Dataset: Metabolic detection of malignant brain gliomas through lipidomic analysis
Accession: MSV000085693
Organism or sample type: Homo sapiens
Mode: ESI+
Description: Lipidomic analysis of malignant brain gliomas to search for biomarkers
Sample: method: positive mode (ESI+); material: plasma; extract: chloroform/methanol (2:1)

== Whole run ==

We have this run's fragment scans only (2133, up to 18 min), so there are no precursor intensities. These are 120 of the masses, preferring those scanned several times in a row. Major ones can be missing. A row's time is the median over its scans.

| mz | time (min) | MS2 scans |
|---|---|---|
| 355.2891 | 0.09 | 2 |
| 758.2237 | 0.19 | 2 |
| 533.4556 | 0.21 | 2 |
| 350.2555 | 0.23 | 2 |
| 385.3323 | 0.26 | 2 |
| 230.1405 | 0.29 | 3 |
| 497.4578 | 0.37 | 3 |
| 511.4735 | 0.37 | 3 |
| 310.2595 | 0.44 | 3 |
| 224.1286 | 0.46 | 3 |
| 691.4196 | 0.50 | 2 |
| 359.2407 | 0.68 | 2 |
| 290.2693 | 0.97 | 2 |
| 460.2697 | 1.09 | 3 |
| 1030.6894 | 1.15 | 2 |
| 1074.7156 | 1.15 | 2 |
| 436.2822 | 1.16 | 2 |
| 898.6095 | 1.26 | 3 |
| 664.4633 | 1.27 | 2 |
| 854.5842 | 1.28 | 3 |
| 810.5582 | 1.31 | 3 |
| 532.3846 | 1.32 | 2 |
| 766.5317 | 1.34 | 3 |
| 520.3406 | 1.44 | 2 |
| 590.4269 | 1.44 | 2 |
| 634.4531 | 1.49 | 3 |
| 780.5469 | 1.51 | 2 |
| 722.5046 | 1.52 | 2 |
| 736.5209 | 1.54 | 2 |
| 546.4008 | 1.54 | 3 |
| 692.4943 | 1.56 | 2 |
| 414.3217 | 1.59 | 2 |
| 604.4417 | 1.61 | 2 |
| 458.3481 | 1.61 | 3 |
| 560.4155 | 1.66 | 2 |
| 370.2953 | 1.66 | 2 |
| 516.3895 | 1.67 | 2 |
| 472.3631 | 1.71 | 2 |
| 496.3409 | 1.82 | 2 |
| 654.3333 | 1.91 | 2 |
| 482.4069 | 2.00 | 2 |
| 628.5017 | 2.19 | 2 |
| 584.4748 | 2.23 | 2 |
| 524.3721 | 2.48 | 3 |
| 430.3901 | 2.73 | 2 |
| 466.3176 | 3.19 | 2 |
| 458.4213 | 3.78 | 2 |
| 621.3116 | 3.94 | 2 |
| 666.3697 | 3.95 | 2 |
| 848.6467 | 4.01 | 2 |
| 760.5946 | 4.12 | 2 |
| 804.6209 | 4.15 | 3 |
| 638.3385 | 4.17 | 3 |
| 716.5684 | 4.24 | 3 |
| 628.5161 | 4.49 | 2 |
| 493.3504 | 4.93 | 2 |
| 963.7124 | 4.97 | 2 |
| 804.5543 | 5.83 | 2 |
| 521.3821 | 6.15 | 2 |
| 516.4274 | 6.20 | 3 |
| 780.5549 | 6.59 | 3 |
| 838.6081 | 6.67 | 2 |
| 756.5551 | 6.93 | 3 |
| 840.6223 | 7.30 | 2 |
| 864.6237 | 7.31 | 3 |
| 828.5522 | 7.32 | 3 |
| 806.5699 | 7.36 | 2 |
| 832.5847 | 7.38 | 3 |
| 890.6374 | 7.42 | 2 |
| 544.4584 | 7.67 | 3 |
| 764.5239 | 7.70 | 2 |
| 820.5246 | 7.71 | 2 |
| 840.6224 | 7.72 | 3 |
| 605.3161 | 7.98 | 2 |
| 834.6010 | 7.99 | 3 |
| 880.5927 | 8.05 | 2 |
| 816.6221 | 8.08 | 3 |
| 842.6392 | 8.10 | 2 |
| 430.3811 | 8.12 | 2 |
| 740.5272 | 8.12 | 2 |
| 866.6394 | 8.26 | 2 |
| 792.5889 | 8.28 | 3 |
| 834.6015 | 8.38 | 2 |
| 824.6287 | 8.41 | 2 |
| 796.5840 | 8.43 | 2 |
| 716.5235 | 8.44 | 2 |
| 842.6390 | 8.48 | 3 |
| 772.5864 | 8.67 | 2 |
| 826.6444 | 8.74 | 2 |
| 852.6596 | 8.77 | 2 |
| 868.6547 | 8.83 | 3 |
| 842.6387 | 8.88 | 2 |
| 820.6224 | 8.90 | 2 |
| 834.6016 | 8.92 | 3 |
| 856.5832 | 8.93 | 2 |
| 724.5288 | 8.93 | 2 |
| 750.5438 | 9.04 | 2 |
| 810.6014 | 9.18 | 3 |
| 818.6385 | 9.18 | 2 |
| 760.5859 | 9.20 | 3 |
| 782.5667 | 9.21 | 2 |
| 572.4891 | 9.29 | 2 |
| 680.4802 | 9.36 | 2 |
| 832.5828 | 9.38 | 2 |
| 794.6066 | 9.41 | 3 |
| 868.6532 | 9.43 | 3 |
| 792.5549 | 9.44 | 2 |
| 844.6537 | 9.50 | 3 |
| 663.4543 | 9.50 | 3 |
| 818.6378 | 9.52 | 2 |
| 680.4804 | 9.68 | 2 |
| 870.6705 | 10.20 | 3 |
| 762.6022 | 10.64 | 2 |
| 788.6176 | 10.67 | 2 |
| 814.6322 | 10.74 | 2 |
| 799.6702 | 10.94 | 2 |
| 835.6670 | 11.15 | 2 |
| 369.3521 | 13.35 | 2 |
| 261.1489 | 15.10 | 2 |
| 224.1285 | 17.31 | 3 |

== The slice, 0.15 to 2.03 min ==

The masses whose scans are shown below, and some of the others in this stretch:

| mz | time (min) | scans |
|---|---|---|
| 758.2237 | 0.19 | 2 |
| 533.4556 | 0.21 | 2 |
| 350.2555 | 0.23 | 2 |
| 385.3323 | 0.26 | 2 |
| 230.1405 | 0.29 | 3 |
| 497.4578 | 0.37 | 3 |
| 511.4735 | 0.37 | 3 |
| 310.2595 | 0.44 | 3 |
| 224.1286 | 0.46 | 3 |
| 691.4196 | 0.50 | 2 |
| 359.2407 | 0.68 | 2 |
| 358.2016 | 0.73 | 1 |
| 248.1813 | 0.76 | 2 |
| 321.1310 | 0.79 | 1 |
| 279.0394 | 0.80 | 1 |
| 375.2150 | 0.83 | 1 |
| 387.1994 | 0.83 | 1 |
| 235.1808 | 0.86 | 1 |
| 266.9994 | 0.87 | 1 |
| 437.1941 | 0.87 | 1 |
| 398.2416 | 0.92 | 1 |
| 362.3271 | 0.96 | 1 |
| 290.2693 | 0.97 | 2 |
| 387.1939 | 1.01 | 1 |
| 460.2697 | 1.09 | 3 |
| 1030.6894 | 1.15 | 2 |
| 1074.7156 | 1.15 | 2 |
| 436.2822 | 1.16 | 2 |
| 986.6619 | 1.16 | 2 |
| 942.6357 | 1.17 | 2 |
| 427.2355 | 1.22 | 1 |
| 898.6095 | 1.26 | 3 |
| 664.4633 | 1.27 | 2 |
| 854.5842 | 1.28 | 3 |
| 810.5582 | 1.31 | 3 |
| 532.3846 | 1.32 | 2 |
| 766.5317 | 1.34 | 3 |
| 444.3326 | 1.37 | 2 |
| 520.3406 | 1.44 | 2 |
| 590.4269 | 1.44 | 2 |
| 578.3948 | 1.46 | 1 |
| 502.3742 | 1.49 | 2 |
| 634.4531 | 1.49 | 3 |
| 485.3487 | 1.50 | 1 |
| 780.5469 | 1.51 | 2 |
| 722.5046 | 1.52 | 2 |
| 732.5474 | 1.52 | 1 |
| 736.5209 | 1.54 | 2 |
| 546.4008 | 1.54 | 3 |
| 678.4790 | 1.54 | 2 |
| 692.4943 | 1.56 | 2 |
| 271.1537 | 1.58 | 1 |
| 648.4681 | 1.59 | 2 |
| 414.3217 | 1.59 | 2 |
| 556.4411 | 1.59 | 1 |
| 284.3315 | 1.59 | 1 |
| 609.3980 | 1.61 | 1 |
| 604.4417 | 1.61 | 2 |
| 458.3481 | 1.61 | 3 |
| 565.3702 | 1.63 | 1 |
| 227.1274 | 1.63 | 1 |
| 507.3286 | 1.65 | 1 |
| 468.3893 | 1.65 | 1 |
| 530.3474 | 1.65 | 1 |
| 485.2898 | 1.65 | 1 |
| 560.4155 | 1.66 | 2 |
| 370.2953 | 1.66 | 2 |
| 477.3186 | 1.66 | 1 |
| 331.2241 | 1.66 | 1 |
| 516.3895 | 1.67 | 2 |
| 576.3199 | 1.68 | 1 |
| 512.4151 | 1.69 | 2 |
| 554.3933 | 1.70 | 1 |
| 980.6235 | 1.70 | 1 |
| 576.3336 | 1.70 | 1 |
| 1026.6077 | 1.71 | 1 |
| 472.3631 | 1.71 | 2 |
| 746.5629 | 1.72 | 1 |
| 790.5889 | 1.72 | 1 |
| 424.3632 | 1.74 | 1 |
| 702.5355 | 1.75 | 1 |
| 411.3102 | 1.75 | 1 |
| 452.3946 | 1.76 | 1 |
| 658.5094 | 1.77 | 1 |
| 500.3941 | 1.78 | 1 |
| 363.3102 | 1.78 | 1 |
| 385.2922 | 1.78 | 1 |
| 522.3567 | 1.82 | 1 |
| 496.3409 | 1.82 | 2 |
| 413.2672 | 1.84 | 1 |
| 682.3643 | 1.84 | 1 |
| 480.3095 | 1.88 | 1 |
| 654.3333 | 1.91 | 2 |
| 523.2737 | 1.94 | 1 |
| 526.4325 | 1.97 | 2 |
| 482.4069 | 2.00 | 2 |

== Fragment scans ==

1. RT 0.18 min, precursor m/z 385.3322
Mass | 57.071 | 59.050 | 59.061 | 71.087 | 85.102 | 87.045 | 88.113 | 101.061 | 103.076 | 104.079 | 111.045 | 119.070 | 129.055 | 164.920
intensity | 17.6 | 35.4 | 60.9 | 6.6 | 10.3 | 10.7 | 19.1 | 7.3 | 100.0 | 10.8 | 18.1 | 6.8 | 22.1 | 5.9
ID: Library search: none. No confident formula. Low-mass fragments fit 129.055 C6H9O3+, 111.045 C6H7O2+, 103.076 C5H11O2+, 101.061 C5H9O2+, 88.113 C5H14N+, 87.045 C4H7O2+, 85.102 C6H13+, 71.087 C5H11+, 59.061 C2H7N2+, 59.050 C3H7O+, 57.071 C4H9+.

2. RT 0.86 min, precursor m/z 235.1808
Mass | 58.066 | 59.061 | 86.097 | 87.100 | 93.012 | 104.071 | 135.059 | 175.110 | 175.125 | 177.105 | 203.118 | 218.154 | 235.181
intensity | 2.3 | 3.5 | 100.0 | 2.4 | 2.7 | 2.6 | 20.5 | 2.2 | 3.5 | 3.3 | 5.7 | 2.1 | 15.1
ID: C14H23N2O+; most likely C14H22N2O as [M+H]+. No structure assigned. This scan alone may not settle the call.
Peak formulas, by exact mass:
- 86.097: C5H12N+ (loss of C9H11NO)
- 235.181: C14H23N2O+ precursor

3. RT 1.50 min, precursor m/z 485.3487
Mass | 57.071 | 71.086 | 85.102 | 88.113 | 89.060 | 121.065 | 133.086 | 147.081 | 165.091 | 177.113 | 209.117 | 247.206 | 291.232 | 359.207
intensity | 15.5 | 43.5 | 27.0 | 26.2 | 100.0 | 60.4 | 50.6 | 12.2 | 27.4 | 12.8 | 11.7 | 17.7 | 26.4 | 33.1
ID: Tentatively CCCCCCCCCc1ccc(OCCOCCOCCOCCOCCOCCO)cc1 or a related isomer (C27H48O7, [M+H]+). Class: Phenol ethers.
Peak formulas, by exact mass:
- 57.071: C4H9+
- 71.086: C5H11+
- 85.102: C6H13+
- 121.065: C8H9O+
- 147.081: C10H11O+
- 165.091: C10H13O2+
- 291.232: C19H31O2+ (loss of C8H18O5)
Possible structures for C27H48O7 [M+H]+ (probability):
- CCCCCCCCCc1ccc(OCCOCCOCCOCCOCCOCCO)cc1, p=0.32
- CCCCCCC(C)(C)c1ccc(OCCOCCOCCOCCOCCOCCO)cc1, p=0.12
- CCC(C)CCC(CC)c1ccc(OCCOCCOCCOCCOCCOCCO)cc1, p=0.04
- something else, p=0.52

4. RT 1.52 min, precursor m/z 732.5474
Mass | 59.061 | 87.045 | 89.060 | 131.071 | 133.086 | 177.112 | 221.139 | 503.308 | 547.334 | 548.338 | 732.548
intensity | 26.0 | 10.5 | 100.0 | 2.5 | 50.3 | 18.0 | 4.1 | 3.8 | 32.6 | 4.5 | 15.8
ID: Tentatively CCCCCCCCCCCCOCCOCCOCCOCCOCCOCCOCCOCCOCCOCCOCCOCCO or a related isomer (C36H74O13, [M+NH4]+). Class: Organooxygen compounds.
Peak formulas, by exact mass:
- 87.045: C4H7O2+
- 89.060: C4H9O2+
- 133.086: C6H13O3+
- 177.112: C8H17O4+
- 547.334: C24H51O13+ (loss of C12H27N)
- 732.548: C36H78NO13+ precursor

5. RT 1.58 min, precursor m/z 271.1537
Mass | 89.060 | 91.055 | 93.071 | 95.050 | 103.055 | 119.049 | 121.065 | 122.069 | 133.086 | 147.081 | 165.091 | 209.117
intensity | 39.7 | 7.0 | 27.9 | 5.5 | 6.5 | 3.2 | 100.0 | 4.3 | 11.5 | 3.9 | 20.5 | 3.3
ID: [M+H]+ of C14H22O5, probably 2-[2-[2-(2-phenoxyethoxy)ethoxy]ethoxy]ethanol, OCCOCCOCCOCCOc1ccccc1. Class: Phenol ethers.
Peak formulas, by exact mass:
- 89.060: C4H9O2+ (loss of C10H14O3)
- 91.055: C7H7+ (loss of C7H16O5)
- 93.071: C7H9+ (loss of C7H14O5)
- 95.050: C6H7O+ (loss of C8H16O4)
- 103.055: C8H7+
- 121.065: C8H9O+ (loss of C6H14O4)
- 133.086: C6H13O3+ (loss of C8H10O2)
- 165.091: C10H13O2+ (loss of C4H10O3)
Possible structures for C14H22O5 [M+H]+ (probability):
- 2-[2-[2-(2-phenoxyethoxy)ethoxy]ethoxy]ethanol, OCCOCCOCCOCCOc1ccccc1, p=0.77
- something else, p=0.23

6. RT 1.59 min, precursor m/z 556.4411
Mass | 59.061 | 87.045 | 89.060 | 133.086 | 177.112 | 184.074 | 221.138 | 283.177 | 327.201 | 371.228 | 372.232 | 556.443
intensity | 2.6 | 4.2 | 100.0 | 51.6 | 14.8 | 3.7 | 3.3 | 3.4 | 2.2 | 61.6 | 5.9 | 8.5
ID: [M+NH4]+ of C28H58O9; probably Octaethylene glycol monododecyl ether, CCCCCCCCCCCCOCCOCCOCCOCCOCCOCCOCCOCCO or a near isomer. Class: Organooxygen compounds.
Peak formulas, by exact mass:
- 87.045: C4H7O2+
- 89.060: C4H9O2+
- 133.086: C6H13O3+
- 177.112: C8H17O4+
- 371.228: C16H35O9+ (loss of C12H27N)
- 556.443: C28H62NO9+ precursor

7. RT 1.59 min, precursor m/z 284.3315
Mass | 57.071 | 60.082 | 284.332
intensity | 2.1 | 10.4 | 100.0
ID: C19H42N+; most likely C19H42N as [M]+. No structure assigned. Class: Organonitrogen compounds.
Peak formulas, by exact mass:
- 57.071: C4H9+
- 60.082: C3H10N+
- 284.332: C19H42N+ precursor
Possible structures for C19H42N [M]+ (probability):
- cetrimonium, CCCCCCCCCCCCCCCC[N+](C)(C)C, p=0.17
- something else, p=0.83

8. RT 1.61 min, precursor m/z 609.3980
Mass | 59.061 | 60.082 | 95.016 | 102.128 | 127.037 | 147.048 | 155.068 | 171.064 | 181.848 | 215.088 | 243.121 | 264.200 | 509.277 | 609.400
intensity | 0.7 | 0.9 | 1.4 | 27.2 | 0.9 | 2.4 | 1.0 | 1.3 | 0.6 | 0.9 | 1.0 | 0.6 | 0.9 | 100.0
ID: Best ion formula, uncertain: C32H58NaO9+. This ion alone may not settle the call.

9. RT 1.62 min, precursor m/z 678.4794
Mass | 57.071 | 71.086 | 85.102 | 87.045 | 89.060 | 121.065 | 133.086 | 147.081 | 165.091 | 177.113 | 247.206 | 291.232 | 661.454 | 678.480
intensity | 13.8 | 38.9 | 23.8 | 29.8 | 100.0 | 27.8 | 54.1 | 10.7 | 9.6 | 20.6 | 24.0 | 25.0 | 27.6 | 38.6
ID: Tentatively CCCCCCCCCc1ccc(OCCOCCOCCOCCOCCOCCOCCOCCOCCOCCO)cc1 or a related isomer (C35H64O11, [M+NH4]+).
Peak formulas, by exact mass:
- 57.071: C4H9+
- 71.086: C5H11+
- 85.102: C6H13+
- 87.045: C4H7O2+
- 89.060: C4H9O2+
- 121.065: C8H9O+
- 133.086: C6H13O3+
- 147.081: C10H11O+
- 165.091: C10H13O2+
- 177.113: C8H17O4+
- 291.232: C19H31O2+
- 661.454: C35H65O11+ (loss of NH3)
- 678.480: C35H68NO11+ precursor
Possible structures for C35H64O11 [M+NH4]+ (probability):
- CCCCCCCCCc1ccc(OCCOCCOCCOCCOCCOCCOCCOCCOCCOCCO)cc1, p=0.17
- CCCCCCC(C)(C)c1ccc(OCCOCCOCCOCCOCCOCCOCCOCCOCCOCCO)cc1, p=0.14
- CC(C)CC(C)CC(C)c1ccc(OCCOCCOCCOCCOCCOCCOCCOCCOCCOCCO)cc1, p=0.06
- something else, p=0.63

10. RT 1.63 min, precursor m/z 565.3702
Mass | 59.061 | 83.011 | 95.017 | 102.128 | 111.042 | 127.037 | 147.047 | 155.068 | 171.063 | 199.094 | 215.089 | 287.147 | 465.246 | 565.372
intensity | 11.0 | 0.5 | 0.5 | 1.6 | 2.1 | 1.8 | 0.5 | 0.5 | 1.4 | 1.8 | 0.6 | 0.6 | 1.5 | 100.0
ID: Best ion formula, uncertain: C30H54NaO8+.

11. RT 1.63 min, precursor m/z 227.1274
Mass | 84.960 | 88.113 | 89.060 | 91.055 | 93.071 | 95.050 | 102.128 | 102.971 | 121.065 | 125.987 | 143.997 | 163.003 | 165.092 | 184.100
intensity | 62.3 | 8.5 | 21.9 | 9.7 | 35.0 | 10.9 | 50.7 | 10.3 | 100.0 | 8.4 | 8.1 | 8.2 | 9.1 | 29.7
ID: Tentatively 2-[2-(2-phenoxyethoxy)ethoxy]ethanol, OCCOCCOCCOc1ccccc1 (C12H18O4, [M+H]+).
Peak formulas, by exact mass:
- 89.060: C4H9O2+ (loss of C8H10O2)
- 91.055: C7H7+ (loss of C5H12O4)
- 93.071: C7H9+ (loss of C5H10O4)
- 95.050: C6H7O+ (loss of C6H12O3)
- 121.065: C8H9O+ (loss of C4H10O3)
- 165.092: C10H13O2+ (loss of C2H6O2)
Possible structures for C12H18O4 [M+H]+ (probability):
- 2-[2-(2-phenoxyethoxy)ethoxy]ethanol, OCCOCCOCCOc1ccccc1, p=0.55
- something else, p=0.45

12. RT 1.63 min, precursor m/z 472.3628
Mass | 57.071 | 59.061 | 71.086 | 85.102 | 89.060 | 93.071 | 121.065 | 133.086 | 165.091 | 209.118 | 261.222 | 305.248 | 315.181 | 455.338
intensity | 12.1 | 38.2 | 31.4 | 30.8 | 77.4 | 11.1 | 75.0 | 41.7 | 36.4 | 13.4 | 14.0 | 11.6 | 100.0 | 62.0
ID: C26H50NO6+; most likely C26H46O6 as [M+NH4]+. No structure assigned.
Peak formulas, by exact mass:
- 57.071: C4H9+
- 71.086: C5H11+
- 85.102: C6H13+
- 93.071: C7H9+
- 121.065: C8H9O+
- 165.091: C10H13O2+
- 209.118: C12H17O3+
- 315.181: C16H27O6+ (loss of C10H23N)
- 455.338: C26H47O6+ (loss of NH3)

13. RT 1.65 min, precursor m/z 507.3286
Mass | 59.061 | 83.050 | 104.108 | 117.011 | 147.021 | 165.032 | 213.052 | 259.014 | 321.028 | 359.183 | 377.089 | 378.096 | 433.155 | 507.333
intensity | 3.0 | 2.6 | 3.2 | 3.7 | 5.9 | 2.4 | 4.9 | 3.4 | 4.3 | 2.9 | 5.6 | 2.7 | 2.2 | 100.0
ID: Composition C27H48NaO7+; not identified further. This scan alone may not settle the call.

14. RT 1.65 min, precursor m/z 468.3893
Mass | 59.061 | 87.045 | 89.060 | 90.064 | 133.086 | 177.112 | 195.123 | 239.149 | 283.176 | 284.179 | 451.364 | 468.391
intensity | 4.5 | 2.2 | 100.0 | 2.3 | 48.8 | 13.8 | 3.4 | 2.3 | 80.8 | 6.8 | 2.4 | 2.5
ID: C24H54NO7+; most likely C24H50O7 as [M+NH4]+. No structure assigned. Class: Organooxygen compounds.
Peak formulas, by exact mass:
- 283.176: C12H27O7+ (loss of C12H27N)
- 468.391: C24H54NO7+ precursor
Possible structures for C24H50O7 [M+NH4]+ (probability):
- Hexaethylene glycol monododecyl ether, CCCCCCCCCCCCOCCOCCOCCOCCOCCOCCO, p=0.38
- CCCCCCCCCCC(C)OCCOCCOCCOCCOCCOCCO (in silico), p=0.05
- something else, p=0.57

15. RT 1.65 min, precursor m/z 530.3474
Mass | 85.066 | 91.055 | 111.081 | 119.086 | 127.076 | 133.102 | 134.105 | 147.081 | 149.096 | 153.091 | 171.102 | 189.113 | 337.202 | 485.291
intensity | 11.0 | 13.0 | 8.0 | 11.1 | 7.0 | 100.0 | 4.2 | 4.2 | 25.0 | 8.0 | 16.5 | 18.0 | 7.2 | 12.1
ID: C31H48NO6+; most likely C31H44O6 as [M+NH4]+. No structure assigned. Class: Benzene and substituted derivatives.
Peak formulas, by exact mass:
- 85.066: C5H9O+
- 91.055: C7H7+
- 111.081: C7H11O+
- 119.086: C9H11+
- 127.076: C7H11O2+
- 133.102: C10H13+
- 147.081: C10H11O+
- 149.096: C10H13O+
- 153.091: C9H13O2+
- 171.102: C9H15O3+
- 189.113: C9H17O4+
- 485.291: C29H41O6+ (loss of C2H7N)

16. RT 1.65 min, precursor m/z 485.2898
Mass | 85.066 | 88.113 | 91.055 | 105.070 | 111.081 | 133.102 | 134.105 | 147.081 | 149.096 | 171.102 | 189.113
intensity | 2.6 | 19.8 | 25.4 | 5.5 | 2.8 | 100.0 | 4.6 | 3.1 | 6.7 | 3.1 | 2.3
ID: [M+H]+ of C29H40O6, probably CCCc1ccc(C2OC(C(O)CO)C3OC(c4ccc(CCC)cc4)OC(CCC)C3O2)cc1. Class: Benzene and substituted derivatives.
Peak formulas, by exact mass:
- 91.055: C7H7+ benzyl/tropylium
- 105.070: C8H9+
- 133.102: C10H13+
- 149.096: C10H13O+
Possible structures for C29H40O6 [M+H]+ (probability):
- CCCc1ccc(C2OC(C(O)CO)C3OC(c4ccc(CCC)cc4)OC(CCC)C3O2)cc1, p=0.74
- something else, p=0.26

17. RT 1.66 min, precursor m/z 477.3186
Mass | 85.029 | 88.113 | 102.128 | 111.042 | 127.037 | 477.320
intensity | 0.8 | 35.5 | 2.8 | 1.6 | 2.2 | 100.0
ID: Comes out with scan 12, and together they fit one molecule, C26H46O6, as [M+NH4]+ there and [M+Na]+ here. The ion is then C26H46NaO6+.

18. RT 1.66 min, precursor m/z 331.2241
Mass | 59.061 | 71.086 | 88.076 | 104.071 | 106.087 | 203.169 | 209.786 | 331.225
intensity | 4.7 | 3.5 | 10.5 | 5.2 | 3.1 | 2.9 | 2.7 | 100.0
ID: Best ion formula, uncertain: C19H32NaO3+. This ion alone may not settle the call.

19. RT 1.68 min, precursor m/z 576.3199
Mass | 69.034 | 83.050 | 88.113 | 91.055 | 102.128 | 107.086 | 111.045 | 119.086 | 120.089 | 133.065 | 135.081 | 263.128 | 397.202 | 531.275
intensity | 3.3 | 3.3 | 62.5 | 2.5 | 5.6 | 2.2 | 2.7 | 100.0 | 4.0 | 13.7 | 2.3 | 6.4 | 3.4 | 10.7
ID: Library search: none. No confident formula. Low-mass fragments fit 119.086 C9H11+, 102.128 C6H16N+, 88.113 C5H14N+.

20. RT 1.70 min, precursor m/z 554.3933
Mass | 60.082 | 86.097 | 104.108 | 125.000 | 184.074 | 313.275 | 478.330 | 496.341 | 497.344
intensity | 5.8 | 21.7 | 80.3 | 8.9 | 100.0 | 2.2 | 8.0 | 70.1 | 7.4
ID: C26H57N3O7P+; most likely C26H53N2O7P as [M+NH4]+. No structure assigned.
Peak formulas, by exact mass:
- 60.082: C3H10N+
- 86.097: C5H12N+
- 104.108: C5H14NO+
- 125.000: C2H6O4P+
- 496.341: C24H51NO7P+ (loss of C2H6N2)

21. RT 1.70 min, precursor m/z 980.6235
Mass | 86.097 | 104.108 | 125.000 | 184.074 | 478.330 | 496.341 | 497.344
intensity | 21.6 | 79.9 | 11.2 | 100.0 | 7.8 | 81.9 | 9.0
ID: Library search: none. No confident formula. Low-mass fragments fit 104.108 C5H14NO+, 86.097 C5H12N+.

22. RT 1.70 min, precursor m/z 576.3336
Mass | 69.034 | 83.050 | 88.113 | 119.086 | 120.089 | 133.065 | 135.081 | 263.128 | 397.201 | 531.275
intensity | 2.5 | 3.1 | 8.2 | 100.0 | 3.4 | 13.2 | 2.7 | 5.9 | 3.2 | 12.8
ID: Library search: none. No confident formula. Low-mass fragments fit 119.086 C9H11+, 88.113 C5H14N+.

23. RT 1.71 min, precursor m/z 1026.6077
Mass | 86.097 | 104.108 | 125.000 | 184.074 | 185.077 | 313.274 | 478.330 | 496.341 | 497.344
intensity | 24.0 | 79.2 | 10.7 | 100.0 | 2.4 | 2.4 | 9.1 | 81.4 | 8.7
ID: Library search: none. No confident formula. Low-mass fragments fit 104.108 C5H14NO+, 86.097 C5H12N+.

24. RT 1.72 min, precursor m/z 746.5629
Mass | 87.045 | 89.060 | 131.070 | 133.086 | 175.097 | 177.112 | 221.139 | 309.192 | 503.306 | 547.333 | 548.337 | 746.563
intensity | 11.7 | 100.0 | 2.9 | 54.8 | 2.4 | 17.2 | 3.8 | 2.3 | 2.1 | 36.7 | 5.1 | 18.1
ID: Best ion formula, uncertain: C37H80NO13+. Class: Organooxygen compounds.
Peak formulas, by exact mass:
- 87.045: C4H7O2+
- 89.060: C4H9O2+
- 133.086: C6H13O3+
- 177.112: C8H17O4+
- 547.333: C24H51O13+ (loss of C13H29N)
- 746.563: C37H80NO13+ precursor
Possible structures for C37H76O13 [M+NH4]+ (probability):
- CCCCCCCCCCCCCOCCOCCOCCOCCOCCOCCOCCOCCOCCOCCOCCOCCO, p=0.16
- CCCCCCCCCCCC(C)OCCOCCOCCOCCOCCOCCOCCOCCOCCOCCOCCOCCO (in silico), p=0.06
- something else, p=0.78

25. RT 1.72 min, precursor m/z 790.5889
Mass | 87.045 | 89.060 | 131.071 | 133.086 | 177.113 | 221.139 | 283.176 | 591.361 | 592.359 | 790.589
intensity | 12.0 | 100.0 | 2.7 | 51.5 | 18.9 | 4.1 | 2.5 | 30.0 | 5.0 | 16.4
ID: C39H84NO14+; most likely C39H80O14 as [M+NH4]+. No structure assigned. Class: Organooxygen compounds.
Peak formulas, by exact mass:
- 87.045: C4H7O2+
- 89.060: C4H9O2+
- 133.086: C6H13O3+
- 177.113: C8H17O4+
- 221.139: C10H21O5+
- 591.361: C26H55O14+ (loss of C13H29N)
- 592.359: C25H54NO14+ (loss of C14H30)
- 790.589: C39H84NO14+ precursor

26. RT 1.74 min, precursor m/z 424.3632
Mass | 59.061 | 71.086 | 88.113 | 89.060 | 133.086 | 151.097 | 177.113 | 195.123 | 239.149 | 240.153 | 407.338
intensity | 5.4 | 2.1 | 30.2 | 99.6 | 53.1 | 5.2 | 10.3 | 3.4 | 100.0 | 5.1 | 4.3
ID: Composition C22H50NO6+; not identified further.
Peak formulas, by exact mass:
- 151.097: C6H15O4+
- 407.338: C22H47O6+ (loss of NH3)

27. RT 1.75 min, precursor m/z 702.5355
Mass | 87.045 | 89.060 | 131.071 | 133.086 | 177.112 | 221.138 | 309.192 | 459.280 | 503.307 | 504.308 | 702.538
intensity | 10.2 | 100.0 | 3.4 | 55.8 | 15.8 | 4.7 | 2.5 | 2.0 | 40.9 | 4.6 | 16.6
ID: C35H76NO12+; most likely C35H72O12 as [M+NH4]+. No structure assigned. Class: Organooxygen compounds.
Peak formulas, by exact mass:
- 87.045: C4H7O2+
- 89.060: C4H9O2+
- 133.086: C6H13O3+
- 177.112: C8H17O4+
- 503.307: C22H47O12+ (loss of C13H29N)
- 702.538: C35H76NO12+ precursor
Possible structures for C35H72O12 [M+NH4]+ (probability):
- CCCCCCCCCCCCCOCCOCCOCCOCCOCCOCCOCCOCCOCCOCCOCCO, p=0.46
- CC(C)CCCCCCCCCCOCCOCCOCCOCCOCCOCCOCCOCCOCCOCCOCCO, p=0.04
- something else, p=0.50

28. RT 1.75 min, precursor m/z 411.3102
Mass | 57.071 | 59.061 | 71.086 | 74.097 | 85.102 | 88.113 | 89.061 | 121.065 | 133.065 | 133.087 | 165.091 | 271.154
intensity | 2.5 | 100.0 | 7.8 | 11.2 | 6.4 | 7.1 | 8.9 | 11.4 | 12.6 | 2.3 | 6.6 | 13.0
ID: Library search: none. No confident formula. Low-mass fragments fit 121.065 C8H9O+, 89.061 C4H9O2+, 88.113 C5H14N+, 85.102 C6H13+, 74.097 C4H12N+, 71.086 C5H11+, 59.061 C2H7N2+.

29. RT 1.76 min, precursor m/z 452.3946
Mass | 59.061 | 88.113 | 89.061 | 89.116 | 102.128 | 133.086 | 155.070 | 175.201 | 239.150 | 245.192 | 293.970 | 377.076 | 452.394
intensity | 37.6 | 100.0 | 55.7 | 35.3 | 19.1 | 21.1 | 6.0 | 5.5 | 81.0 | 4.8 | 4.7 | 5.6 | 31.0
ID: Best ion formula, uncertain: C24H54NO6+. Class: Organooxygen compounds.
Peak formulas, by exact mass:
- 239.150: C10H23O6+
- 245.192: C17H25O+
- 452.394: C24H54NO6+ precursor

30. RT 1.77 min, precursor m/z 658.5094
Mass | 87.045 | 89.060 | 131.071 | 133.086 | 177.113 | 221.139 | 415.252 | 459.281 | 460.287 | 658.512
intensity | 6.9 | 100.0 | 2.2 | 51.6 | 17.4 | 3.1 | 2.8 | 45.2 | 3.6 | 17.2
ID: C33H72NO11+; most likely C33H68O11 as [M+NH4]+. No structure assigned.
Peak formulas, by exact mass:
- 87.045: C4H7O2+
- 89.060: C4H9O2+
- 133.086: C6H13O3+
- 177.113: C8H17O4+
- 459.281: C20H43O11+ (loss of C13H29N)
- 658.512: C33H72NO11+ precursor
Possible structures for C33H68O11 [M+NH4]+ (probability):
- C13-Alcohol-10-ethoxylate, CCCCCCCCCCCCCOCCOCCOCCOCCOCCOCCOCCOCCOCCOCCO, p=0.23
- CCCCCCCCCCCC(C)OCCOCCOCCOCCOCCOCCOCCOCCOCCOCCO, p=0.20
- CC(C)CCCCCCCCCCOCCOCCOCCOCCOCCOCCOCCOCCOCCOCCO, p=0.05
- something else, p=0.52

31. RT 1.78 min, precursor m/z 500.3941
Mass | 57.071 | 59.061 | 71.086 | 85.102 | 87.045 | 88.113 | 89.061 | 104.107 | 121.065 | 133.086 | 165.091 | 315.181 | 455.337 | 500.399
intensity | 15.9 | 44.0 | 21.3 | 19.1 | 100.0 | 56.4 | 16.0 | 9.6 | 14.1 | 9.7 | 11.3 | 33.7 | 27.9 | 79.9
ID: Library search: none. No confident formula. Losses from the precursor: C2H7N to 455.337. Low-mass fragments fit 121.065 C8H9O+, 104.107 C5H14NO+, 89.061 C4H9O2+, 88.113 C5H14N+, 87.045 C4H7O2+, 85.102 C6H13+, 71.086 C5H11+, 59.061 C2H7N2+, 57.071 C4H9+.

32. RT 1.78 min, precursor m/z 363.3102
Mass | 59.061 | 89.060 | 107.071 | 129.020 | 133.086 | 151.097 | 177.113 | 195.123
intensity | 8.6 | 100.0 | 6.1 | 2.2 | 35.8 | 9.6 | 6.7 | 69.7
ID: Tentatively 3,6,9,12-Tetraoxatetracosan-1-ol, CCCCCCCCCCCCOCCOCCOCCOCCO or a related isomer (C20H42O5, [M+H]+). Class: Organooxygen compounds.
Peak formulas, by exact mass:
- 107.071: C4H11O3+
- 151.097: C6H15O4+
- 195.123: C8H19O5+ (loss of C12H24)

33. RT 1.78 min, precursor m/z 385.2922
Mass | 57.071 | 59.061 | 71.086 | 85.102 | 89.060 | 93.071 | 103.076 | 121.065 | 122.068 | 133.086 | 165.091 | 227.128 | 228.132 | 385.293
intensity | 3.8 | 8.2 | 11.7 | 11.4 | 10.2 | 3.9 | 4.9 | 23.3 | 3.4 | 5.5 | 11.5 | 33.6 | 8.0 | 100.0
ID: Comes out with scan 32, and together they fit one molecule, C20H42O5, as [M+H]+ there and [M+Na]+ here. The ion is then C20H42NaO5+.
Peak formulas, by exact mass:
- 57.071: C4H9+
- 71.086: C5H11+
- 85.102: C6H13+
- 93.071: C7H9+
- 103.076: C5H11O2+
- 121.065: C8H9O+
- 385.293: C20H42NaO5+ precursor

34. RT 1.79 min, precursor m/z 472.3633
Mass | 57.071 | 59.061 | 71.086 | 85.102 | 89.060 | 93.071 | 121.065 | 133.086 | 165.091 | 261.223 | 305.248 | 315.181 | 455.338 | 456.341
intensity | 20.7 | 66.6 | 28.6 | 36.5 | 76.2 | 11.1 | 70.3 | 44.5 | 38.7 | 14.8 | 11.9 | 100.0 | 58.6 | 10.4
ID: C26H50NO6+; most likely C26H46O6 as [M+NH4]+. No structure assigned.
Peak formulas, by exact mass:
- 57.071: C4H9+
- 71.086: C5H11+
- 85.102: C6H13+
- 93.071: C7H9+
- 121.065: C8H9O+
- 165.091: C10H13O2+
- 455.338: C26H47O6+ (loss of NH3)

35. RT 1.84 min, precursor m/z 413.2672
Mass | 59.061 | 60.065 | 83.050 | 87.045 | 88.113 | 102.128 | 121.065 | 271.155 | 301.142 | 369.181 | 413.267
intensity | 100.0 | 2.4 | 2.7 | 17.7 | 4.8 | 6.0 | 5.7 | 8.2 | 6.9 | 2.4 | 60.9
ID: Composition C19H42O7P+; not identified further. May be an in-source fragment. Some main peaks are unassigned, so the spectrum may be mixed.

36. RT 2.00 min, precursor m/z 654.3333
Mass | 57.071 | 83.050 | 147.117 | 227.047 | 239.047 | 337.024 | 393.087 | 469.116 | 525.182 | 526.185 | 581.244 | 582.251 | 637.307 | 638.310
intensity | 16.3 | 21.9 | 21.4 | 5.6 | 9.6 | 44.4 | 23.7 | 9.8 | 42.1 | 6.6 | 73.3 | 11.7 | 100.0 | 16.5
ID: Tentatively CC(C)(C)c1ccc(OP2(=O)OCC3(CO2)COP(=O)(Oc2ccc(C(C)(C)C)cc2C(C)(C)C)OC3)c(C(C)(C)C)c1 (C33H50O8P2, [M+NH4]+).
Peak formulas, by exact mass:
- 57.071: C4H9+
- 83.050: C5H7O+
- 147.117: C11H15+
- 393.087: C15H23O8P2+
- 525.182: C25H35O8P2+ (loss of C8H19N)
- 581.244: C29H43O8P2+ (loss of C4H11N)
- 637.307: C33H51O8P2+ (loss of NH3)
Possible structures for C33H50O8P2 [M+NH4]+ (probability):
- CC(C)(C)c1ccc(OP2(=O)OCC3(CO2)COP(=O)(Oc2ccc(C(C)(C)C)cc2C(C)(C)C)OC3)c(C(C)(C)C)c1, p=0.65
- something else, p=0.35

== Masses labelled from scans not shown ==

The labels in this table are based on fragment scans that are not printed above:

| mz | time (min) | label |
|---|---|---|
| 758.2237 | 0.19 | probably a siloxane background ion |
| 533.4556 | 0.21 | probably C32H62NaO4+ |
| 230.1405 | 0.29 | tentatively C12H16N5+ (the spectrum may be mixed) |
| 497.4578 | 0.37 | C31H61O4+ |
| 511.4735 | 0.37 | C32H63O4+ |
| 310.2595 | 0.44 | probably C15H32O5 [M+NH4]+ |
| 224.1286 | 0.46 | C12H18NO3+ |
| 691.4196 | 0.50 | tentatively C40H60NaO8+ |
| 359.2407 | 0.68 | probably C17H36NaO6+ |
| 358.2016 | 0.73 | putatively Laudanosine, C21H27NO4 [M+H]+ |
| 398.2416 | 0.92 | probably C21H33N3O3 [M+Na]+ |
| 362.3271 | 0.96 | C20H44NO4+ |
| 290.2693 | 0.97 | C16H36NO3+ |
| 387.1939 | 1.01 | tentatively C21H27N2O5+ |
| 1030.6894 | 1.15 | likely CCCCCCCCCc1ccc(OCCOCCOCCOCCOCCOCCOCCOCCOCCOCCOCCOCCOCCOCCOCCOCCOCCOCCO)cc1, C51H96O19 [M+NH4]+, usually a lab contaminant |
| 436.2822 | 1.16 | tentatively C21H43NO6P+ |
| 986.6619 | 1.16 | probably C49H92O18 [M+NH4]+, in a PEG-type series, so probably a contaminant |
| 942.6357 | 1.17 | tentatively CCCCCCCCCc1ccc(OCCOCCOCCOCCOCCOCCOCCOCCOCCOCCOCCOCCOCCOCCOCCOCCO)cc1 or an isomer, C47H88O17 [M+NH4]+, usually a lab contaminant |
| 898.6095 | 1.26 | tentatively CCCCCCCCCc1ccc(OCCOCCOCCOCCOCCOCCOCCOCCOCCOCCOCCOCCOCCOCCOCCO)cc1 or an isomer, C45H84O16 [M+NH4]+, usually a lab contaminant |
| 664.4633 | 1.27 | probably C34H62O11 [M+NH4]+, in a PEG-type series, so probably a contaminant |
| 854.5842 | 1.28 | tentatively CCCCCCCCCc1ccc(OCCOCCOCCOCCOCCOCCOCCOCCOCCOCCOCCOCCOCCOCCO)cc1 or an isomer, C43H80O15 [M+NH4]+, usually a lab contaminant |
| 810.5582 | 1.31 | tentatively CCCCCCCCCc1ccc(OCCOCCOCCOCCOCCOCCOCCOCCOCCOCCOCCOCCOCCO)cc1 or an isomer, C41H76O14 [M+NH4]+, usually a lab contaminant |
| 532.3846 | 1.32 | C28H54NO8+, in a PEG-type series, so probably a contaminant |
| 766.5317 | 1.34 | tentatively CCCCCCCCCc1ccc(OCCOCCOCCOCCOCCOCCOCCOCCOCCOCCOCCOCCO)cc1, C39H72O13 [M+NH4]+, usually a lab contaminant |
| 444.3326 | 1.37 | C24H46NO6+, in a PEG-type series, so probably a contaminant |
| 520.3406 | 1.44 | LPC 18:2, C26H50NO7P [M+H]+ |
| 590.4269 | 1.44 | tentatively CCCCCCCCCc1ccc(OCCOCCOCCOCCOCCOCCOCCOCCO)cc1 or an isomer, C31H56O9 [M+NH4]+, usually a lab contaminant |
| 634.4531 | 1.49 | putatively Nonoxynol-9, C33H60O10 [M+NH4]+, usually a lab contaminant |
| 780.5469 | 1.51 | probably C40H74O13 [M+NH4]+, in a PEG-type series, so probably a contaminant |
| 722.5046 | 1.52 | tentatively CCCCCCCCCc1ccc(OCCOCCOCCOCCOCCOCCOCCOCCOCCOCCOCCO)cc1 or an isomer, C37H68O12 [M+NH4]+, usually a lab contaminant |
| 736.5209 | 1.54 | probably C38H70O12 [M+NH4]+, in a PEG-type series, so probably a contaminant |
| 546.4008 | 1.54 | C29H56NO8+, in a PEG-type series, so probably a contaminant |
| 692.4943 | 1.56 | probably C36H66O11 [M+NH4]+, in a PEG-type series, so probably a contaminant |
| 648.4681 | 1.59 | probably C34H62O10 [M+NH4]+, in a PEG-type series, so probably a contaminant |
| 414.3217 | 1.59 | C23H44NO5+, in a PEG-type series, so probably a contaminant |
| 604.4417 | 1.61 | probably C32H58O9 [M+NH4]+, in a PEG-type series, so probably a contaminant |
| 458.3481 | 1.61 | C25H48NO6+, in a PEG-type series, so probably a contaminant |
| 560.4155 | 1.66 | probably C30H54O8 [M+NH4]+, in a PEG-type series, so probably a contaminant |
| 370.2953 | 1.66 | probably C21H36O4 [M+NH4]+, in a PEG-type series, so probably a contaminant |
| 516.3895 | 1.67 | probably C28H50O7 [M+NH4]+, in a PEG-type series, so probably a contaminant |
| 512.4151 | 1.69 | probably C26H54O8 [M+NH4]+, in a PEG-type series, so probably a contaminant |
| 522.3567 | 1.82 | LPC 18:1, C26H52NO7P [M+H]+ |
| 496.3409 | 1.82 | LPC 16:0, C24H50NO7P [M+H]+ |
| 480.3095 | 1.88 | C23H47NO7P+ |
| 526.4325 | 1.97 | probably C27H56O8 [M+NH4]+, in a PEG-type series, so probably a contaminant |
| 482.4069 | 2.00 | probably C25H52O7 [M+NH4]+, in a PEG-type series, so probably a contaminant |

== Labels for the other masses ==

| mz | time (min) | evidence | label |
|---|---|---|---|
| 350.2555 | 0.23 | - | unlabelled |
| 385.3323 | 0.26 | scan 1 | unlabelled |
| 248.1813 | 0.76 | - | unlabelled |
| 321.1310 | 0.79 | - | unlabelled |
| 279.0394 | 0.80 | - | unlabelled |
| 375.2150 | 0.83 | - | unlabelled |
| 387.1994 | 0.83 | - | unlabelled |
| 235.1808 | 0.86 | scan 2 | probably C14H22N2O [M+H]+ |
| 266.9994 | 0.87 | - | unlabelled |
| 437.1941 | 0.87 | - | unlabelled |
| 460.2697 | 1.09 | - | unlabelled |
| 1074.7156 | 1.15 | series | likely a PEG-type polymer or detergent, in a series with steps of C2H4O |
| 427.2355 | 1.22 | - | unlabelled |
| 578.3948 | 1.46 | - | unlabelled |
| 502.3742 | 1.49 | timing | probably [M+NH4]+ of the molecule that gives 485.3487 (tentatively CCCCCCCCCc1ccc(OCCOCCOCCOCCOCCOCCO)cc1 or an isomer), usually a lab contaminant |
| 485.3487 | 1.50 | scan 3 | tentatively CCCCCCCCCc1ccc(OCCOCCOCCOCCOCCOCCO)cc1 or an isomer, C27H48O7 [M+H]+, usually a lab contaminant |
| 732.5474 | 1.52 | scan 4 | tentatively CCCCCCCCCCCCOCCOCCOCCOCCOCCOCCOCCOCCOCCOCCOCCOCCO or an isomer, C36H74O13 [M+NH4]+, usually a lab contaminant |
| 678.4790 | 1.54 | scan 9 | tentatively CCCCCCCCCc1ccc(OCCOCCOCCOCCOCCOCCOCCOCCOCCOCCO)cc1 or an isomer, C35H64O11 [M+NH4]+, usually a lab contaminant |
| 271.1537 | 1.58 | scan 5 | likely 2-[2-[2-(2-phenoxyethoxy)ethoxy]ethoxy]ethanol, C14H22O5 [M+H]+, usually a lab contaminant |
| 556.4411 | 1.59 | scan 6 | likely Octaethylene glycol monododecyl ether or an isomer, C28H58O9 [M+NH4]+, usually a lab contaminant |
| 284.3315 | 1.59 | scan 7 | probably C19H42N [M]+ |
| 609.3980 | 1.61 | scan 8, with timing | probably [M+Na]+ of the molecule that gives 604.4417 (C32H58O9), in a PEG-type series, so probably a contaminant |
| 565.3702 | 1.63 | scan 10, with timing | probably [M+Na]+ of the molecule that gives 560.4155 (C30H54O8), in a PEG-type series, so probably a contaminant |
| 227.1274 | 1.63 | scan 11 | tentatively 2-[2-(2-phenoxyethoxy)ethoxy]ethanol, C12H18O4 [M+H]+, usually a lab contaminant |
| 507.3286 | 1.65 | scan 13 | probably C27H48NaO7+ |
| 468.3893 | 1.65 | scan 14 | probably C24H50O7 [M+NH4]+, in a PEG-type series, so probably a contaminant |
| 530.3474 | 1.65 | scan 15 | probably C31H44O6 [M+NH4]+ |
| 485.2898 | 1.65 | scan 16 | likely CCCc1ccc(C2OC(C(O)CO)C3OC(c4ccc(CCC)cc4)OC(CCC)C3O2)cc1, C29H40O6 [M+H]+ |
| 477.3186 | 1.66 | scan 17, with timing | probably [M+Na]+ of the molecule that gives 472.3631 (C26H46O6), in a PEG-type series, so probably a contaminant |
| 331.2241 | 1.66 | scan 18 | tentatively C19H32NaO3+ |
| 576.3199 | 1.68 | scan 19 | unlabelled |
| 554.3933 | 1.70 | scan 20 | probably C26H53N2O7P [M+NH4]+ |
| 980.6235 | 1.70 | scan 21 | unlabelled |
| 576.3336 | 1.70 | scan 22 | unlabelled |
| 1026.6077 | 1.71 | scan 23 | unlabelled |
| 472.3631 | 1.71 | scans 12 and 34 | probably C26H46O6 [M+NH4]+, in a PEG-type series, so probably a contaminant |
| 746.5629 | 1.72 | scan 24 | tentatively C37H80NO13+ |
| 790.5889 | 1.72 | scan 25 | probably C39H80O14 [M+NH4]+ |
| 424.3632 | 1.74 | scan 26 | C22H50NO6+, in a PEG-type series, so probably a contaminant |
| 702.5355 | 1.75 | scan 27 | probably C35H72O12 [M+NH4]+ |
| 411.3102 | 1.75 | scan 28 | unlabelled |
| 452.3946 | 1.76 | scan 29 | tentatively C24H54NO6+, in a PEG-type series, so probably a contaminant |
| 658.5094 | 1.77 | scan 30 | probably C33H68O11 [M+NH4]+ |
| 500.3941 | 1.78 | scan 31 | unlabelled |
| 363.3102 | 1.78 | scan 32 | tentatively 3,6,9,12-Tetraoxatetracosan-1-ol or an isomer, C20H42O5 [M+H]+, usually a lab contaminant |
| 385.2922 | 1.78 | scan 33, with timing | probably [M+Na]+ of the molecule that gives 363.3102 (tentatively 3,6,9,12-Tetraoxatetracosan-1-ol or an isomer), usually a lab contaminant |
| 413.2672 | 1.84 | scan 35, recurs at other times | probably C19H42O7P+ (the spectrum may be mixed) (perhaps background, or a peak's tail) |
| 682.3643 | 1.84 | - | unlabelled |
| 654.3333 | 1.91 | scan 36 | tentatively CC(C)(C)c1ccc(OP2(=O)OCC3(CO2)COP(=O)(Oc2ccc(C(C)(C)C)cc2C(C)(C)C)OC3)c(C(C)(C)C)c1, C33H50O8P2 [M+NH4]+, usually a lab contaminant |
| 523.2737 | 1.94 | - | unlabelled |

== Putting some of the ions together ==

- At 1.50 min, 2 masses probably come from one molecule, tentatively CCCCCCCCCc1ccc(OCCOCCOCCOCCOCCOCCO)cc1 or an isomer (C27H48O7), usually a lab contaminant: 485.3487 [M+H]+ and 502.3742 [M+NH4]+.
- At 1.61 min, 2 masses probably come from one molecule, C32H58O9, in a PEG-type series, so probably a contaminant: 604.4417 [M+NH4]+ and 609.3980 [M+Na]+.
- At 1.66 min, 2 masses probably come from one molecule, C30H54O8, in a PEG-type series, so probably a contaminant: 560.4155 [M+NH4]+ and 565.3702 [M+Na]+.
- At 1.71 min, 2 masses probably come from one molecule, C26H46O6, in a PEG-type series, so probably a contaminant: 472.3631 [M+NH4]+ and 477.3186 [M+Na]+.
- At 1.78 min, 2 masses probably come from one molecule, tentatively 3,6,9,12-Tetraoxatetracosan-1-ol or an isomer (C20H42O5), usually a lab contaminant: 363.3102 [M+H]+ and 385.2922 [M+Na]+.